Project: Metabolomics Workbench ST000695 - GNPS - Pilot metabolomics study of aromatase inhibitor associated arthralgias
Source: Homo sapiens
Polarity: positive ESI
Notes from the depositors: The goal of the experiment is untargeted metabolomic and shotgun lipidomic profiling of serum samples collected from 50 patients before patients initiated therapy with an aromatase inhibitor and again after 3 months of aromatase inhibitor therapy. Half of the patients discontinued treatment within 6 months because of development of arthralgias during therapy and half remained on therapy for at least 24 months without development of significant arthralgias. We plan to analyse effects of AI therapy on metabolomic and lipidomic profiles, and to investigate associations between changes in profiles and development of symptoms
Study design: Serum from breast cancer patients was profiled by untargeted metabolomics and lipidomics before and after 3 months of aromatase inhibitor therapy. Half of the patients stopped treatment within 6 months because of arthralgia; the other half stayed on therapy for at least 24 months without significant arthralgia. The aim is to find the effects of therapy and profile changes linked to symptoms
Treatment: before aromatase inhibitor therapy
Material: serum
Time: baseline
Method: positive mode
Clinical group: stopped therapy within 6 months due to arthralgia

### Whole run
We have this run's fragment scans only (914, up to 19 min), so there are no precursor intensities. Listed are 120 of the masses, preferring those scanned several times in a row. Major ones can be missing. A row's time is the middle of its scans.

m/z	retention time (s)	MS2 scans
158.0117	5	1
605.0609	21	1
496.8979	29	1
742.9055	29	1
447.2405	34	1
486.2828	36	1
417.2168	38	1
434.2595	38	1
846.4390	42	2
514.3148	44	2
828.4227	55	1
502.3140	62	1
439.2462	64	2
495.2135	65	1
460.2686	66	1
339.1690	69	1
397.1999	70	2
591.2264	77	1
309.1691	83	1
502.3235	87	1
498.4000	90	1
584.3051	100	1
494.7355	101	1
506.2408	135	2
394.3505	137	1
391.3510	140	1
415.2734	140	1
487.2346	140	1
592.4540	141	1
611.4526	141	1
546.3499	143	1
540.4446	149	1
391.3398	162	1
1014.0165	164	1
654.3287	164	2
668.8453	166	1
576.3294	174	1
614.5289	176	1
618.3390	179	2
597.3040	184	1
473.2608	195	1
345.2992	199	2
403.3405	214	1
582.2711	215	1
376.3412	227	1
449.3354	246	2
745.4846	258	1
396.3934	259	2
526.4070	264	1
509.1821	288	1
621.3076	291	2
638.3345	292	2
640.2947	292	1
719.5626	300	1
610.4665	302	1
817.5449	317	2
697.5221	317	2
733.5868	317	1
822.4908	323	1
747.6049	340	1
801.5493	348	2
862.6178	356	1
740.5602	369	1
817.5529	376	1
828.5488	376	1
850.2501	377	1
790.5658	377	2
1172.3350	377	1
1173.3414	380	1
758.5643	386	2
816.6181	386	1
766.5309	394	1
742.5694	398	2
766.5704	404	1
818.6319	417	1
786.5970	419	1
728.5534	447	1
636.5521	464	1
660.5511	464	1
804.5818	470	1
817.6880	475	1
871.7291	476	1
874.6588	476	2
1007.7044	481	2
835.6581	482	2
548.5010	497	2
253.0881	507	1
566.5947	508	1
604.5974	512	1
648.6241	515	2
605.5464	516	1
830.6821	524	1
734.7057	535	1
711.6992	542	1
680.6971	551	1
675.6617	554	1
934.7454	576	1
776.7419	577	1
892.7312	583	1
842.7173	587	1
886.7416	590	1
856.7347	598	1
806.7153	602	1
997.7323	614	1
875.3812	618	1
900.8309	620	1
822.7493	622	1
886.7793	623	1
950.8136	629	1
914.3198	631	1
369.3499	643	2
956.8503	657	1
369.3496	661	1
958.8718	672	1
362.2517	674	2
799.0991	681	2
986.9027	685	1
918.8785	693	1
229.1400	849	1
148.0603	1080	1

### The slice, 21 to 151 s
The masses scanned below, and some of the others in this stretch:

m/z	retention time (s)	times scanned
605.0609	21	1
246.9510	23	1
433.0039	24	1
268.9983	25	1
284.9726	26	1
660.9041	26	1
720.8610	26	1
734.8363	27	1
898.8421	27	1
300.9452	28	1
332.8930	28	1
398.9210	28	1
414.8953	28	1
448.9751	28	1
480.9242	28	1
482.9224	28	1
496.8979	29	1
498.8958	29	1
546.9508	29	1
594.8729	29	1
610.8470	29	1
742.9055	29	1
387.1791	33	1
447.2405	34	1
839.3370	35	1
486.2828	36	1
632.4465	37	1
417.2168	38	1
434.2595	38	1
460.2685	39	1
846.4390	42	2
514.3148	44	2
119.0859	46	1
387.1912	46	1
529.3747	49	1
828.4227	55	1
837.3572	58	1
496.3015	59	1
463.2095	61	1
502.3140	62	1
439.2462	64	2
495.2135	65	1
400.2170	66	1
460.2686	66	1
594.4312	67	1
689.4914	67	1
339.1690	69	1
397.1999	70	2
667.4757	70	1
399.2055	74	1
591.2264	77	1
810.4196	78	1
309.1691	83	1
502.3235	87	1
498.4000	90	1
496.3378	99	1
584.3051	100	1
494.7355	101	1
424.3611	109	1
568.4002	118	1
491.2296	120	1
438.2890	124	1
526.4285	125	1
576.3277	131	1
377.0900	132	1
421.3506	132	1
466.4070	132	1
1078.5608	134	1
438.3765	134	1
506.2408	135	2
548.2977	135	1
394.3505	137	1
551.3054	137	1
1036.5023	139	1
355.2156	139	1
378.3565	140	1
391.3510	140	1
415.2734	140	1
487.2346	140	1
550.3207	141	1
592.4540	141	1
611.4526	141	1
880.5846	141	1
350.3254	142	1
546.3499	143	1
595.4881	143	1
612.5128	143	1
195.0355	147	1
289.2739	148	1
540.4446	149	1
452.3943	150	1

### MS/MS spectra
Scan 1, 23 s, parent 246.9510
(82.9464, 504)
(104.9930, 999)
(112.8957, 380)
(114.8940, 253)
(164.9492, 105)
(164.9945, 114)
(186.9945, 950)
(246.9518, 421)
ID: Likely inorganic or metal-containing ion. (p = 0.80)

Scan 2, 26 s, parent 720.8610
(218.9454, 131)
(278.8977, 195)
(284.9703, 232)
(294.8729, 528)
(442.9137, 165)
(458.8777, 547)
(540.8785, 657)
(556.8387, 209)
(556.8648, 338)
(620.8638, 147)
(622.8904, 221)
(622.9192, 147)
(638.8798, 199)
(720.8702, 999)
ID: Mass differences fit H3PO4 to 622.8904.

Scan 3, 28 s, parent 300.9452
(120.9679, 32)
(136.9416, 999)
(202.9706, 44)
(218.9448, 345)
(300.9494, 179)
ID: Likely inorganic or metal-containing ion. (p = 0.80)

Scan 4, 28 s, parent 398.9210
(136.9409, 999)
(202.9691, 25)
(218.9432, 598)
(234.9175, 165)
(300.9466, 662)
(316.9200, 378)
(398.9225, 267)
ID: Likely inorganic or metal-containing ion. (p = 0.80)

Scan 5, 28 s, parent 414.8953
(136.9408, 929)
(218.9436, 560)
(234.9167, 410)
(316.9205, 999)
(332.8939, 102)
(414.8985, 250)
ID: Likely inorganic or metal-containing ion. (p = 0.80)

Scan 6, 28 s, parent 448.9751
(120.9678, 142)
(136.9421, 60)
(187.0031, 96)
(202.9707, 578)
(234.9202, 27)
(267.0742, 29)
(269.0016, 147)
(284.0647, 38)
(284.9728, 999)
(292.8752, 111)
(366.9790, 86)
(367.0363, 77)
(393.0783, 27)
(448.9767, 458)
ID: Likely inorganic or metal-containing ion. (p = 0.80)

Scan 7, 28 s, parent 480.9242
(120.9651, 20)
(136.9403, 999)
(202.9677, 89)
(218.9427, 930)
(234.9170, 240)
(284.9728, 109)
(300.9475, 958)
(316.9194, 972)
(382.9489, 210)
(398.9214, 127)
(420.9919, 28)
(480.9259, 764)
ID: Likely inorganic or metal-containing ion. (p = 0.80)

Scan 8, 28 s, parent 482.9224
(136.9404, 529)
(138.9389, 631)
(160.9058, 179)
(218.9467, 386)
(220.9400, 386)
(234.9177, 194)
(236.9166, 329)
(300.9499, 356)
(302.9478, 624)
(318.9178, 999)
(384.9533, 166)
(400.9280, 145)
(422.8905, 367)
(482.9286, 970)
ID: Likely inorganic or metal-containing ion. (p = 0.80)

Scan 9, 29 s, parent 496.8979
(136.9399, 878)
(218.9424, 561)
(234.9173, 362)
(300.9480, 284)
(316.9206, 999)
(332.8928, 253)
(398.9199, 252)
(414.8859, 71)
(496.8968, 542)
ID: Likely inorganic or metal-containing ion. (p = 0.80)

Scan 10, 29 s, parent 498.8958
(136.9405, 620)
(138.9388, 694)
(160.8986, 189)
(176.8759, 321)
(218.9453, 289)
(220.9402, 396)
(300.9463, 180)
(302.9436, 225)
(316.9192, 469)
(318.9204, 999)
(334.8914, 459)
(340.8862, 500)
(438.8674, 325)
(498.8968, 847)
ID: Likely inorganic or metal-containing ion. (p = 0.80)

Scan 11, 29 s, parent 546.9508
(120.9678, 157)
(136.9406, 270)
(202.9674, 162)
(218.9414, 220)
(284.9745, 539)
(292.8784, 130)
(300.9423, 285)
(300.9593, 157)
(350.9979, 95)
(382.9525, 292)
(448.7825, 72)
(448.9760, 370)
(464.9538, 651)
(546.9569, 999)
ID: Likely inorganic or metal-containing ion. (p = 0.80)

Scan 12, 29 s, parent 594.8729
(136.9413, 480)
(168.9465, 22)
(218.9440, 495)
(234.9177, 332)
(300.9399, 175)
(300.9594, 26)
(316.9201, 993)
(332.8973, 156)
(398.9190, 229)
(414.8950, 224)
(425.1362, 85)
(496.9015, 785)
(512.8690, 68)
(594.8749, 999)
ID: Likely inorganic or metal-containing ion. (p = 0.80)

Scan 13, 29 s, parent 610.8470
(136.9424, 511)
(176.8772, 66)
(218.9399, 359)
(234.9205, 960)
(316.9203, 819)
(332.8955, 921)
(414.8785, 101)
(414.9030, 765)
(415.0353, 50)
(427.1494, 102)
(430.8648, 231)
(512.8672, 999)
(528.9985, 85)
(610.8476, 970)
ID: Likely inorganic or metal-containing ion. (p = 0.80)

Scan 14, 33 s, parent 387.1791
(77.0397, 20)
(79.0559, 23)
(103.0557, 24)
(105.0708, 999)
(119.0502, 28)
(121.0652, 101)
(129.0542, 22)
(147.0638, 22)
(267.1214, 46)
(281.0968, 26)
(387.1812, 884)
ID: [M+H]+ of C22H26O6; best candidate, uncertain: Cc1ccc(C2OC3COC(c4ccc(C)cc4)OC3C(C(O)CO)O2)cc1. (p = 0.50).
Chance of each structure for C22H26O6 [M+H]+:
  Cc1ccc(C2OC3COC(c4ccc(C)cc4)OC3C(C(O)CO)O2)cc1 (0.50)
  Cc1ccc(C2OCC(C3OC(c4ccc(C)cc4)OC3C(O)CO)O2)cc1 (0.05)
  Cc1ccc(C2OCC(C(O)C(O)C3COC(c4ccc(C)cc4)O3)O2)cc1 (0.04)
  other (0.41)
Annotated peaks:
  105.0708 C8H9+
  121.0652 C8H9O+
  387.1812 C22H27O6+ precursor

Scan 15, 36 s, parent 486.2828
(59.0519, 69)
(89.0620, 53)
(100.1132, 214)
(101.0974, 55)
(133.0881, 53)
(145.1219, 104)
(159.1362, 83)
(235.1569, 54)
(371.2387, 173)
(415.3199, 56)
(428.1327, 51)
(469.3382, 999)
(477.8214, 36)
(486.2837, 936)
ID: Low-mass fragments fit 101.0974 C6H13O+, 100.1132 C6H14N+.

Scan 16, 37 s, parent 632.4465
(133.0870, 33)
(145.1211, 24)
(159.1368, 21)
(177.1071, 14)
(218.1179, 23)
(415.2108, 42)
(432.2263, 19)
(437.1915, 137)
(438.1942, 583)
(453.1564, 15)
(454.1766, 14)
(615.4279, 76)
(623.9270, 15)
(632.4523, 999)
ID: Mass differences fit NH3 to 615.4279. Low-mass fragments fit 133.0870 C6H13O3+.

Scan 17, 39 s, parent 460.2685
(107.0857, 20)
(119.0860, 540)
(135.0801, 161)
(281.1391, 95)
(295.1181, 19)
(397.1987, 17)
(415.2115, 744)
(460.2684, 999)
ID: Tentative composition C26H38NO6+. (p = 0.59).
Annotated peaks:
  119.0860 C9H11+
  135.0801 C9H11O+
  281.1391 C15H21O5+
  415.2115 C24H31O6+ loss of C2H7N
  460.2684 C26H38NO6+ precursor

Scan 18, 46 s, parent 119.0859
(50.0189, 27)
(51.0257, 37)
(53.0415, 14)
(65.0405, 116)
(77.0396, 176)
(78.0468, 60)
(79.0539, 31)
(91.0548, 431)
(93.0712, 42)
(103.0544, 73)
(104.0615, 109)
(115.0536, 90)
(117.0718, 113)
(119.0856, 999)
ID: Mass differences fit C2H4 to 91.0548, C3H6 to 77.0396. Low-mass fragments fit 103.0544 C8H7+, 91.0548 C7H7+, 79.0539 C6H7+, 77.0396 C6H5+. Possible markers: 91.0548 (benzyl or tropylium).

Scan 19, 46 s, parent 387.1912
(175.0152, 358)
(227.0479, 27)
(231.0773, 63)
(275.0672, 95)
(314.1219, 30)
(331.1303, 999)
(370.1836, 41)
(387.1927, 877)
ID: Mass differences fit C4H8 to 331.1303. Ranked ion formulas (unconfirmed): C19H32O6P+, score 0.32. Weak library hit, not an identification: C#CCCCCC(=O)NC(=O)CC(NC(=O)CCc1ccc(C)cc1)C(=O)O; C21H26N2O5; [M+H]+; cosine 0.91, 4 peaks.

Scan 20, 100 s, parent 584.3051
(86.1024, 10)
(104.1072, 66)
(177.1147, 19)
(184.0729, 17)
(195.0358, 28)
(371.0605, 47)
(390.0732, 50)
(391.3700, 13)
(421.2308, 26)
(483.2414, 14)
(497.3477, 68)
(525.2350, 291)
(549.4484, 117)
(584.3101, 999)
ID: Mass differences fit C3H9N to 525.2350. Low-mass fragments fit 104.1072 C5H14NO+. Possible markers: 104.1072 (choline).

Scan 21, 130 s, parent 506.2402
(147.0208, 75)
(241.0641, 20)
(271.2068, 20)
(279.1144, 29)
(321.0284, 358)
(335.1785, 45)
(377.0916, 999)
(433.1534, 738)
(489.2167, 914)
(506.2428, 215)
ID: Ion C23H42NO7P2+, likely [M+NH4]+ of C23H38O7P2; structure open. (p = 0.81).
Chance of each structure for C23H38O7P2 [M+NH4]+:
  CC(C)(C)c1cc(C(C)(C)C)c(OP2OCC3(CO2)COP(=O)(O)OC3)c(C(C)(C)C)c1 (in silico) (0.18)
  other (0.82)
Annotated peaks:
  147.0208 C5H8O3P+
  321.0284 C11H15O7P2+
  335.1785 C19H28O3P+
  377.0916 C15H23O7P2+
  433.1534 C19H31O7P2+ loss of C4H11N
  489.2167 C23H39O7P2+ loss of NH3
  506.2428 C23H42NO7P2+ precursor

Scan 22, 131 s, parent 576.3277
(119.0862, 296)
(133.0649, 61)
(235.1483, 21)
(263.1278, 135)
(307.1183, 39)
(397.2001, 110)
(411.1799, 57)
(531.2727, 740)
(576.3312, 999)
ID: Mass differences fit C2H7N to 531.2727. Low-mass fragments fit 119.0862 C9H11+. Ranked ion formulas (unconfirmed): C35H46NO6+, score 0.29; C28H51NO9P+, score 0.17.

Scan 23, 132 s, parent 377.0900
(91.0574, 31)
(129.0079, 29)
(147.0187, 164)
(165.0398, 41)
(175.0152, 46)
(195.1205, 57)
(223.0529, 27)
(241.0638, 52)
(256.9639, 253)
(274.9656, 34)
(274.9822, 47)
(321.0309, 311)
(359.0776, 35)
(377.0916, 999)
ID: Reads as iron adduct ion (FeC17H23NO5+). (p = 0.82)

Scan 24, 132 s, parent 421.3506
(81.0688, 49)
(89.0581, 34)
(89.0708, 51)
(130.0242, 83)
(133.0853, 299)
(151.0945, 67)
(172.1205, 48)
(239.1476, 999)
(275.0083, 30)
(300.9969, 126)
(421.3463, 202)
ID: Tentative composition C23H49O6+. A better scan would help confirm this.

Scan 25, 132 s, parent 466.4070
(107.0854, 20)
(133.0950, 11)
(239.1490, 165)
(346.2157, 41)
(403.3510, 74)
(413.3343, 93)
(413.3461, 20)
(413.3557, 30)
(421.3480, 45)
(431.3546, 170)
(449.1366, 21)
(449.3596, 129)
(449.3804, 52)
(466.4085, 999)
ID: Tentative composition C25H56NO6+.

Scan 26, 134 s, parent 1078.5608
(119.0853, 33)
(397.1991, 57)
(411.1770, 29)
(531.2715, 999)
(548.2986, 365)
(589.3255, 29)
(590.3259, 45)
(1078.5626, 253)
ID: Tentative composition C66H80NO12+. This ion alone may not settle the call. Some main peaks are unassigned, so the spectrum may be mixed.

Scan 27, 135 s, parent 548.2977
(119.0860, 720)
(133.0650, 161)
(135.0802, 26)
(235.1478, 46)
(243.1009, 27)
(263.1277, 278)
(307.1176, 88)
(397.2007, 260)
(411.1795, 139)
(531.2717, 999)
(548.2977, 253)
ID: Ion C33H42NO6+, likely [M+NH4]+ of C33H38O6; structure open. (p = 0.90).
Annotated peaks:
  119.0860 C9H11+
  133.0650 C9H9O+
  235.1478 C18H19+
  263.1277 C15H19O4+
  307.1176 C16H19O6+
  397.2007 C24H29O5+
  411.1795 C24H27O6+
  548.2977 C33H42NO6+ precursor

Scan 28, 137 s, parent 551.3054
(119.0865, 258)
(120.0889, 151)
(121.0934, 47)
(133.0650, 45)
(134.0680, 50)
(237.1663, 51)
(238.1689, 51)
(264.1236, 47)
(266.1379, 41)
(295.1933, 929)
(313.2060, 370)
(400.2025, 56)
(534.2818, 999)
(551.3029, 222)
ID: Mass differences fit NH3 to 534.2818. Low-mass fragments fit 119.0865 C9H11+. Ranked ion formulas (unconfirmed): C28H47N4O3S2+, score 0.23; C30H44N2NaO6+, score 0.15.

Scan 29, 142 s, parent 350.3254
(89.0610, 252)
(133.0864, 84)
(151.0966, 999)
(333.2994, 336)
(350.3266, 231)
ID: [M+NH4]+ of C19H40O4; a weak lead is 2-[2-(2-tridecoxyethoxy)ethoxy]ethanol, CCCCCCCCCCCCCOCCOCCOCCO or something close to it. (p = 0.51). Likely class: Organooxygen compounds.
Annotated peaks:
  151.0966 C6H15O4+
  333.2994 C19H41O4+ loss of NH3
  350.3266 C19H44NO4+ precursor

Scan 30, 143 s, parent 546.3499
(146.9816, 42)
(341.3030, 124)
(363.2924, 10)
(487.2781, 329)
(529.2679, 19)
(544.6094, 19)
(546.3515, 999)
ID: Likely the lipid LPC 18:0 (C26H54NO7P, [M+Na]+). (p = 0.74).
Annotated peaks:
  146.9816 C2H5NaO4P+
  487.2781 C23H45NaO7P+ loss of C3H9N
  546.3515 C26H54NNaO7P+ precursor

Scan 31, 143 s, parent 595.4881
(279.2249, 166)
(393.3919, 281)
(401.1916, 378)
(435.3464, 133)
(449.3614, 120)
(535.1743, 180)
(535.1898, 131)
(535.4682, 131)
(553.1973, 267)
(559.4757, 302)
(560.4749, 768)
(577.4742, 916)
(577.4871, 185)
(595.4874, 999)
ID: Unknown.

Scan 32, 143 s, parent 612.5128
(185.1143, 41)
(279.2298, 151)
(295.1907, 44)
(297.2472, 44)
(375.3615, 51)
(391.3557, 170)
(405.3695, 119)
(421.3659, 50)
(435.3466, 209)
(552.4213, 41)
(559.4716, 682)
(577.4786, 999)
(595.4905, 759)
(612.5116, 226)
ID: Tentative composition C36H70NO6+. This ion alone may not settle the call.

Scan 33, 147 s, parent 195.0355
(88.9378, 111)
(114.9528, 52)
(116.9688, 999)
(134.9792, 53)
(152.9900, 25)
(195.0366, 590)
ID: Likely inorganic or metal-containing ion. (p = 0.80)

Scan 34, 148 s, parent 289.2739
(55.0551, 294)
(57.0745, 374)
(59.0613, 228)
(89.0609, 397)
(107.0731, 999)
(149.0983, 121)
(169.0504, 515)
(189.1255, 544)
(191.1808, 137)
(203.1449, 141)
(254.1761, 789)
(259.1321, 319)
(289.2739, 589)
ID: Tentative composition C17H37O3+. A better scan would help confirm this.

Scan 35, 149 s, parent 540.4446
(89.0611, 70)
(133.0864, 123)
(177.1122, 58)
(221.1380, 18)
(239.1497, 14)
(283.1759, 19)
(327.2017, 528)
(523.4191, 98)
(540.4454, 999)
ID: Ion C28H62NO8+, likely [M+NH4]+ of C28H58O8; structure open. (p = 0.87).
Chance of each structure for C28H58O8 [M+NH4]+:
  CCCCCCCCCCCCCCOCCOCCOCCOCCOCCOCCOCCO (0.26)
  CCCCCCCCCCCCC(C)OCCOCCOCCOCCOCCOCCOCCO (in silico) (0.06)
  other (0.68)
Annotated peaks:
  327.2017 C14H31O8+
  523.4191 C28H59O8+ loss of NH3
  540.4454 C28H62NO8+ precursor

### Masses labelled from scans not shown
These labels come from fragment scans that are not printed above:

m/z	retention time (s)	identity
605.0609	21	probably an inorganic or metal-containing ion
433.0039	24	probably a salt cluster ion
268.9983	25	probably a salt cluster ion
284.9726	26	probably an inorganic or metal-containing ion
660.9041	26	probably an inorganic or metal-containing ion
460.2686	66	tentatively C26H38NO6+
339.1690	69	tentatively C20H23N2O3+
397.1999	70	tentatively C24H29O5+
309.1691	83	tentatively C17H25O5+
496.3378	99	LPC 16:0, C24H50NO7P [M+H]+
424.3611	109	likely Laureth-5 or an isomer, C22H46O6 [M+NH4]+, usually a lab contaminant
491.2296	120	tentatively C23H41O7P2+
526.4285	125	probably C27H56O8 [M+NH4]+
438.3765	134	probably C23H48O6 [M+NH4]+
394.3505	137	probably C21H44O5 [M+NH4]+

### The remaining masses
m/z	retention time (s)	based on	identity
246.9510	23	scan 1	probably an inorganic or metal-containing ion
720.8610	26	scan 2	unlabelled
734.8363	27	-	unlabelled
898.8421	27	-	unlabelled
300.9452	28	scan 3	probably an inorganic or metal-containing ion
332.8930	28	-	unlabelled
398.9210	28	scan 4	probably an inorganic or metal-containing ion
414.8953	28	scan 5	probably an inorganic or metal-containing ion
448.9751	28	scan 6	probably an inorganic or metal-containing ion
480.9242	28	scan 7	probably an inorganic or metal-containing ion
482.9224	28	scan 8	probably an inorganic or metal-containing ion
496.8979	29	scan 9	probably an inorganic or metal-containing ion
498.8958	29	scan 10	probably an inorganic or metal-containing ion
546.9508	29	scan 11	probably an inorganic or metal-containing ion
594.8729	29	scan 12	probably an inorganic or metal-containing ion
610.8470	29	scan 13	probably an inorganic or metal-containing ion
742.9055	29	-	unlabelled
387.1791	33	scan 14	tentatively Cc1ccc(C2OC3COC(c4ccc(C)cc4)OC3C(C(O)CO)O2)cc1, C22H26O6 [M+H]+
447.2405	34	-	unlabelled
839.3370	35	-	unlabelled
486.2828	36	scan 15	unlabelled
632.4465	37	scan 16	unlabelled
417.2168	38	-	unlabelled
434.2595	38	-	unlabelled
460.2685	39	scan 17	tentatively C26H38NO6+
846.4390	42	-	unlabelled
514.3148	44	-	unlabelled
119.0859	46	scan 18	unlabelled
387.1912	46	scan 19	unlabelled
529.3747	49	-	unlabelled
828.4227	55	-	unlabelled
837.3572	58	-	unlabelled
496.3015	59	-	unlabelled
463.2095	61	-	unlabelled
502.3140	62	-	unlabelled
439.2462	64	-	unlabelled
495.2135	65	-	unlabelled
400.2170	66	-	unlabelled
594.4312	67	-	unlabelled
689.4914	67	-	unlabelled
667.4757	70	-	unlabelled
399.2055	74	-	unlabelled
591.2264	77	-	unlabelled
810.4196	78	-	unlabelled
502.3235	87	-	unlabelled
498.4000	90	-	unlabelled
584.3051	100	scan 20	unlabelled
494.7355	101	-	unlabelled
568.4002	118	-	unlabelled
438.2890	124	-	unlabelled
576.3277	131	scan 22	unlabelled
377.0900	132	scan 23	probably an iron adduct ion
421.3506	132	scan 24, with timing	probably [M+H]+ of the molecule that gives 438.3765 (C23H48O6)
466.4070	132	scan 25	tentatively C25H56NO6+
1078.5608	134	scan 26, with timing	probably [2M+NH4]+ of the molecule that gives 548.2977 (C33H38O6)
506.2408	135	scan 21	probably C23H38O7P2 [M+NH4]+
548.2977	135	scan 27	probably C33H38O6 [M+NH4]+
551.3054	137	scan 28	unlabelled
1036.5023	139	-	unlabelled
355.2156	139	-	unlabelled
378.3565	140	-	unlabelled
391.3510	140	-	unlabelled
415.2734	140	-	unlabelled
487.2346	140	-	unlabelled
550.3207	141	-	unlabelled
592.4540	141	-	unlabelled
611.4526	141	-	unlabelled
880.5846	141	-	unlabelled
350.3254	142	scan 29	tentatively 2-[2-(2-tridecoxyethoxy)ethoxy]ethanol or an isomer, C19H40O4 [M+NH4]+, usually a lab contaminant
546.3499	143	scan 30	likely LPC 18:0, C26H54NO7P [M+Na]+
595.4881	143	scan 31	unlabelled
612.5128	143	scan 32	tentatively C36H70NO6+
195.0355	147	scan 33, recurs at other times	probably an inorganic or metal-containing ion (perhaps background, or a peak's tail)
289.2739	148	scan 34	tentatively C17H37O3+
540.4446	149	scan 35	probably C28H58O8 [M+NH4]+, in a PEG-type series, so probably a contaminant
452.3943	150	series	probably an ethoxylated polymer, in a series with steps of C2H4O

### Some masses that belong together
- At 134 s, 2 masses probably come from one molecule, C23H48O6: 438.3765 [M+NH4]+ and 421.3506 [M+H]+.
- At 135 s, 2 masses probably come from one molecule, C33H38O6: 548.2977 [M+NH4]+ and 1078.5608 [2M+NH4]+.